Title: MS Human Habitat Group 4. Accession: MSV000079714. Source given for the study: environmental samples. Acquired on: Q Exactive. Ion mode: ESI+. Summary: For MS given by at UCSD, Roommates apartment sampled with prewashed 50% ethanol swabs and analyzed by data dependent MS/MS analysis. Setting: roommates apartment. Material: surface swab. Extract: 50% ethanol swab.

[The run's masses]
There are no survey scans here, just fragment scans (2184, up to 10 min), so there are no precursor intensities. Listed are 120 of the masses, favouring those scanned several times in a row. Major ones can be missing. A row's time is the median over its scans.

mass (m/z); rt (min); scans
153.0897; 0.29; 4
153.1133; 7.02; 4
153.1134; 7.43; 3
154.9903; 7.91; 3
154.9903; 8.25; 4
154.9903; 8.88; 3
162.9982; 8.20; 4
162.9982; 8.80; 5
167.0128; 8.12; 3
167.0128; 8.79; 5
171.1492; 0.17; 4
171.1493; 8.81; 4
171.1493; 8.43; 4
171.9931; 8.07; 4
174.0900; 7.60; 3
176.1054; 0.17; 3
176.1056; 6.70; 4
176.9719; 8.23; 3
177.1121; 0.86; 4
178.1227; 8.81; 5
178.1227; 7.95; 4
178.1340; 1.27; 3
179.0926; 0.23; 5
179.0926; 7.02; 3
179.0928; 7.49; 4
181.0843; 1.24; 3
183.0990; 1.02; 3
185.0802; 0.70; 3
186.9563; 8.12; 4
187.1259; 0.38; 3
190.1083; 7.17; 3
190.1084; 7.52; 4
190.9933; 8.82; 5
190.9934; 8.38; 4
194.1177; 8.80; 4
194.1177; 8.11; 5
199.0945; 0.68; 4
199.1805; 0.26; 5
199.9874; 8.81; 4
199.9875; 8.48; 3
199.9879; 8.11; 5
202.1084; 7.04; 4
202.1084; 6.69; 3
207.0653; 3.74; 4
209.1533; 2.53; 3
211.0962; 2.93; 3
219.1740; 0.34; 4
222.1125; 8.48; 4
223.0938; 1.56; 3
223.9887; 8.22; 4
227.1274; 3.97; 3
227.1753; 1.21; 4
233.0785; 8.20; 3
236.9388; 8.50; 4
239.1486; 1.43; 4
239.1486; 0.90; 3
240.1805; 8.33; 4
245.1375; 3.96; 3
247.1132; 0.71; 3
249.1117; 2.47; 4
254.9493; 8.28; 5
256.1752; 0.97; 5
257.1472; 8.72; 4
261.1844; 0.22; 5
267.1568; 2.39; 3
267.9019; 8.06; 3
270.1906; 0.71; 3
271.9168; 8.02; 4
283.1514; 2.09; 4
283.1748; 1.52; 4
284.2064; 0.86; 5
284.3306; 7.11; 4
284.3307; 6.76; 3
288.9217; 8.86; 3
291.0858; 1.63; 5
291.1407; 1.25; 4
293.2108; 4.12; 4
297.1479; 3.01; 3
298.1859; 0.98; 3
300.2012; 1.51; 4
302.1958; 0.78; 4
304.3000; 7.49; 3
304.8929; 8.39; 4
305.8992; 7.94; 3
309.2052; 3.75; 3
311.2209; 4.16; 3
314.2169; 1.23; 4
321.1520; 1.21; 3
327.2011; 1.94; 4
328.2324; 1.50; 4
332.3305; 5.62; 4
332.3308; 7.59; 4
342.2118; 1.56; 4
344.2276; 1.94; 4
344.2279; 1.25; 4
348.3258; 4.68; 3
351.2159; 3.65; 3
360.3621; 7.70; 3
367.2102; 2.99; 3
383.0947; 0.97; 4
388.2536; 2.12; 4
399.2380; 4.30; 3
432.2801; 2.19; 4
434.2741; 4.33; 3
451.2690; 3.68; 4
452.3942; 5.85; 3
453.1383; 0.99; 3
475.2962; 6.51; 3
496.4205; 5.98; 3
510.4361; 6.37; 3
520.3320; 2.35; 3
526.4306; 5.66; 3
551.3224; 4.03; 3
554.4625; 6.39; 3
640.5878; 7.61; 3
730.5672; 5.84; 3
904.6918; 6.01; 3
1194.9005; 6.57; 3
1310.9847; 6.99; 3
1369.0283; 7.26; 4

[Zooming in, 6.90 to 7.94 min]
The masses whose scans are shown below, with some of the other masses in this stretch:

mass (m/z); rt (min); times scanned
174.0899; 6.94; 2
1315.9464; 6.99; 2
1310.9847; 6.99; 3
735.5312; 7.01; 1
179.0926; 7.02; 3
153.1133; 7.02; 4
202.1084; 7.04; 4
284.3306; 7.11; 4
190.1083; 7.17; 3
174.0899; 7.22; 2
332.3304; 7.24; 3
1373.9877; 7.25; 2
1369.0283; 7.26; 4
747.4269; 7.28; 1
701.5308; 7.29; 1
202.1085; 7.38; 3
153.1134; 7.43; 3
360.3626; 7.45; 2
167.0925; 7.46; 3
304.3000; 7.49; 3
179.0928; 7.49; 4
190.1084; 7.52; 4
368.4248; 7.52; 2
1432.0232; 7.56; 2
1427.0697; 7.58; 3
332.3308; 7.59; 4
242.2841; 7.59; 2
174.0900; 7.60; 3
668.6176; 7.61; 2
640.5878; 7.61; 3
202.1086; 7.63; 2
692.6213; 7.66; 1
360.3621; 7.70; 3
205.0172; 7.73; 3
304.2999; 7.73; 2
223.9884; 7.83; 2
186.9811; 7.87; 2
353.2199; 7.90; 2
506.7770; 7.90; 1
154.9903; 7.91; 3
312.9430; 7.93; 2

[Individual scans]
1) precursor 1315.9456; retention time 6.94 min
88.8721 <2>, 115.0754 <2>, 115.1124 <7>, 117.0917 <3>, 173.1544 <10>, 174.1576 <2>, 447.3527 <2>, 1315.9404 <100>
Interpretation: Fragments with one fitting formula: 173.1544 C10H21O2+, 117.0917 C6H13O2+, 115.1124 C7H15O+, 115.0754 C6H11O2+.

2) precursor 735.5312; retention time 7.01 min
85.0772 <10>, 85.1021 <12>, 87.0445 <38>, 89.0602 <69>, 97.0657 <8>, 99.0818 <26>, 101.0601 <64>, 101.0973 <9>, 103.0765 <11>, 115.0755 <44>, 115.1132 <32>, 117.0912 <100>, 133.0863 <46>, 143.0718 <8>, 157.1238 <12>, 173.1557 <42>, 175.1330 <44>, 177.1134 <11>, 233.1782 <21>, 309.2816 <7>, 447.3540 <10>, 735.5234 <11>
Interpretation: Fragments with one fitting formula: 117.0912 C6H13O2+, 115.0755 C6H11O2+, 101.0601 C5H9O2+, 89.0602 C4H9O2+, 87.0445 C4H7O2+. Commonly read as 89.0602 (polyethylene glycol unit), though other structures fit.

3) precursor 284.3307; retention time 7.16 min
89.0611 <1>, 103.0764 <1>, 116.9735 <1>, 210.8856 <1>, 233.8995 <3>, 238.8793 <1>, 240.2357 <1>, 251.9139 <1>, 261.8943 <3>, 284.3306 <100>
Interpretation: Ion formula probably C19H42N+. This spectrum alone may not be enough to confirm it.

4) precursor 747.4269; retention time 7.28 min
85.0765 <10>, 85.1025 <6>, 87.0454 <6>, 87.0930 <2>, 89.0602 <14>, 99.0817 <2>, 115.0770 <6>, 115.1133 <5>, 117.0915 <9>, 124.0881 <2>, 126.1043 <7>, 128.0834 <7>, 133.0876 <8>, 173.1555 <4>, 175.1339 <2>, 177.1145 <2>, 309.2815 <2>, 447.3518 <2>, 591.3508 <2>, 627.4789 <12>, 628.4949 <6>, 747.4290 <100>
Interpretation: Fragments with one fitting formula: 117.0915 C6H13O2+, 89.0602 C4H9O2+, 85.0765 C4H9N2+. Commonly read as 89.0602 (polyethylene glycol unit), though other structures fit.

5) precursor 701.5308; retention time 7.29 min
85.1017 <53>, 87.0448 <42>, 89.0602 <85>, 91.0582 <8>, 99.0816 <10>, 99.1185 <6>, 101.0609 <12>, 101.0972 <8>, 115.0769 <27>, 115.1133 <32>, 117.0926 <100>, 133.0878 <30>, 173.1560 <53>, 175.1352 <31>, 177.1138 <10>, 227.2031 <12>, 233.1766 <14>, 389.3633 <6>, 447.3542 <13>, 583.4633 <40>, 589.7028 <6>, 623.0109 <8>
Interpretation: Fragments with one fitting formula: 89.0602 C4H9O2+, 87.0448 C4H7O2+, 85.1017 C6H13+. Commonly read as 89.0602 (polyethylene glycol unit), though other structures fit.

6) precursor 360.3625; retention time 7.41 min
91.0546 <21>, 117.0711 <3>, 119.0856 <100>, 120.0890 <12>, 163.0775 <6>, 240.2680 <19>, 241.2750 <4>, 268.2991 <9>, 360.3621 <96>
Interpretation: Ion formula C25H46N+; adduct and structure open. Confidence 0.99. Class: Benzene and substituted derivatives.
Annotated peaks:
- 91.0546: C7H7+
- 119.0856: C9H11+
- 240.2680: C16H34N+
- 268.2991: C18H38N+ (C7H8 lost)
- 360.3621: precursor

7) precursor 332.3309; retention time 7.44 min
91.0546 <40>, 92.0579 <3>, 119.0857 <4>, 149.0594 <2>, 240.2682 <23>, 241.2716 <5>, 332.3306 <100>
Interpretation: Ion formula C23H42N+; adduct and structure open. Confidence 1.00. Class: Benzene and substituted derivatives.
Annotated peaks:
- 91.0546: C7H7+
- 119.0857: C9H11+
- 240.2682: C16H34N+ (C7H8 lost)
- 332.3306: precursor

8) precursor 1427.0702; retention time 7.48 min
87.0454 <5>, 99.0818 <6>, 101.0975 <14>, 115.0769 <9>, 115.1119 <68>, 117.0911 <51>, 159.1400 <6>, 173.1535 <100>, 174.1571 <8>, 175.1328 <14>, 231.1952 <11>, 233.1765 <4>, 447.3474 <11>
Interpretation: Fragments with one fitting formula: 117.0911 C6H13O2+, 115.1119 C7H15O+.

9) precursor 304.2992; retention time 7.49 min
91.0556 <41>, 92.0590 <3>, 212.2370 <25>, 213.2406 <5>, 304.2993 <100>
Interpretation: Ion formula C21H38N+; adduct and structure open. A better scan would help confirm this.

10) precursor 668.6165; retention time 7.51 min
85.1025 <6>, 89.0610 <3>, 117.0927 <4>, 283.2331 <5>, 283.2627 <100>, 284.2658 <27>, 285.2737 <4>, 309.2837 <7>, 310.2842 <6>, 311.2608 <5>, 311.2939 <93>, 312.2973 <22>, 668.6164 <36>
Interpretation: Ranked ion formulas (unconfirmed): C41H82NO5+, score 0.48.

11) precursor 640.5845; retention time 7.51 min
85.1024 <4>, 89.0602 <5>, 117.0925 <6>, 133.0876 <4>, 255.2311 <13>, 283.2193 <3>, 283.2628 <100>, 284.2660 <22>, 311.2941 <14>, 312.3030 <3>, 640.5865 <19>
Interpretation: Ion formula probably C39H78NO5+.
Annotated peaks:
- 255.2311: C16H31O2+
- 283.2628: C18H35O2+
- 311.2941: C20H39O2+
- 640.5865: precursor

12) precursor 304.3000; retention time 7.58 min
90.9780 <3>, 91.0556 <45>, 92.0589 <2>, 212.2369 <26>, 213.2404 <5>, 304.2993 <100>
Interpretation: Ion formula C21H38N+; adduct and structure open. A better scan would help confirm this.

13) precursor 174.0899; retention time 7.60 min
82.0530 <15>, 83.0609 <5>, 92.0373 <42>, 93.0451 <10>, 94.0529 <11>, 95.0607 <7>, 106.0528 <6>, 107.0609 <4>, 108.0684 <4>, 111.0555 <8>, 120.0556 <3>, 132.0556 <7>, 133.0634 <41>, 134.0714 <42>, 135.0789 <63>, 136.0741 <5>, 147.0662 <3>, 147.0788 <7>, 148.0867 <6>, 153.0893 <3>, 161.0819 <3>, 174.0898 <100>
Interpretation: Mass differences fit HCN to 147.0788. Fragments with one fitting formula: 134.0714 C7H8N3+, 132.0556 C7H6N3+, 120.0556 C6H6N3+, 107.0609 C6H7N2+, 95.0607 C5H7N2+.

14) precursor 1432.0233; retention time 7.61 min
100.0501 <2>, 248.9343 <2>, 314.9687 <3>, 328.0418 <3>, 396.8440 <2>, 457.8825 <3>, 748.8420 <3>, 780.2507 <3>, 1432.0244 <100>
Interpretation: Ion formula probably C77H150NaO17P2+.

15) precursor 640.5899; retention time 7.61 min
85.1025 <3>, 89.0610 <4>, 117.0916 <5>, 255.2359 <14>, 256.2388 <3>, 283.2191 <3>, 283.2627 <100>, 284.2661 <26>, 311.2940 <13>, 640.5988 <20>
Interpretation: Ion formula probably C39H78NO5+.
Annotated peaks:
- 117.0916: C6H13O2+
- 283.2627: C18H35O2+
- 311.2940: C20H39O2+

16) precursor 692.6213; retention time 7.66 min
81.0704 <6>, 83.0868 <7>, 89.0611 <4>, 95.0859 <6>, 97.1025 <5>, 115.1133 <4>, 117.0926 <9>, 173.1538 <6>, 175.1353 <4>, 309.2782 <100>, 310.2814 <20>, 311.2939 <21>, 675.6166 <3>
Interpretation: Fragments with one fitting formula: 173.1538 C10H21O2+, 95.0859 C7H11+, 81.0704 C6H9+.

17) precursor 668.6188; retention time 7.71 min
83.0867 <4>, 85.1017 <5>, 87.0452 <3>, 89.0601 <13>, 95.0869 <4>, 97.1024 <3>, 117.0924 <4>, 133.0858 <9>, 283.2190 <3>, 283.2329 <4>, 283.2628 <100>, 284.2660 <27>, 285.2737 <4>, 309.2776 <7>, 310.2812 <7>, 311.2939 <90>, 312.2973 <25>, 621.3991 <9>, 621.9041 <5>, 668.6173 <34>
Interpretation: Ranked ion formulas (unconfirmed): C41H82NO5+, score 0.72. If C41H82NO5+: fragment formulas: 311.2939 C20H39O2+, 283.2628 C18H35O2+, 85.1017 C6H13+.

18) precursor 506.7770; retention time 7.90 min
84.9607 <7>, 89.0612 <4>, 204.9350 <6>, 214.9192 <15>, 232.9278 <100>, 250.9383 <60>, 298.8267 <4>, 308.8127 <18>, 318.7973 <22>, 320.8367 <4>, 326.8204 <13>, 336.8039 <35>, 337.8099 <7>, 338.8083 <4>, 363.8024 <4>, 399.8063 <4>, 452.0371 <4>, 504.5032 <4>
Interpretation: Reads as inorganic or metal-containing ion. Confidence 0.80.

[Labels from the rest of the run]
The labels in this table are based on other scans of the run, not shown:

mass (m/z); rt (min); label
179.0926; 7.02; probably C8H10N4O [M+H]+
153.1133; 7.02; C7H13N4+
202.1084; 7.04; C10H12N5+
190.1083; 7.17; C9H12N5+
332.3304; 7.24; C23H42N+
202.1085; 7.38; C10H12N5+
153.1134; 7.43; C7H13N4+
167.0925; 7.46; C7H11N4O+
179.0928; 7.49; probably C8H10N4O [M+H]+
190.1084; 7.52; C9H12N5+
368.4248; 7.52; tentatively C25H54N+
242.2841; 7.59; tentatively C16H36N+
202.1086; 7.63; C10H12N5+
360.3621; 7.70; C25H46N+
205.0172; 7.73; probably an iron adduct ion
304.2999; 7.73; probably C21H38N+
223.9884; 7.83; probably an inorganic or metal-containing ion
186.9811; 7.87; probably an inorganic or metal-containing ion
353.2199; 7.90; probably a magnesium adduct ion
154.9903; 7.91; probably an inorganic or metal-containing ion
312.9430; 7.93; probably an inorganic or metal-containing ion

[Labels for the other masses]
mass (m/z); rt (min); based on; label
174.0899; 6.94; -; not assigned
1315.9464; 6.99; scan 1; not assigned
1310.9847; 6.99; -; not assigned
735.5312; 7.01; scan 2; not assigned
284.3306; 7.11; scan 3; tentatively C19H42N+
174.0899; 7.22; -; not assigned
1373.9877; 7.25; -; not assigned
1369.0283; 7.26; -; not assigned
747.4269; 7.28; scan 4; not assigned
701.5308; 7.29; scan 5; not assigned
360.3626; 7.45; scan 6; C25H46N+
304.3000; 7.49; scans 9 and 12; probably C21H38N+
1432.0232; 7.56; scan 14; tentatively C77H150NaO17P2+
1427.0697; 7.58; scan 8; not assigned
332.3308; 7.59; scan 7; C23H42N+
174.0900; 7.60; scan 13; not assigned
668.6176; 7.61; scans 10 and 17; not assigned
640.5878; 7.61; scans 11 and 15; tentatively C39H78NO5+
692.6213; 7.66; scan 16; not assigned
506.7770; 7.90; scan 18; probably an inorganic or metal-containing ion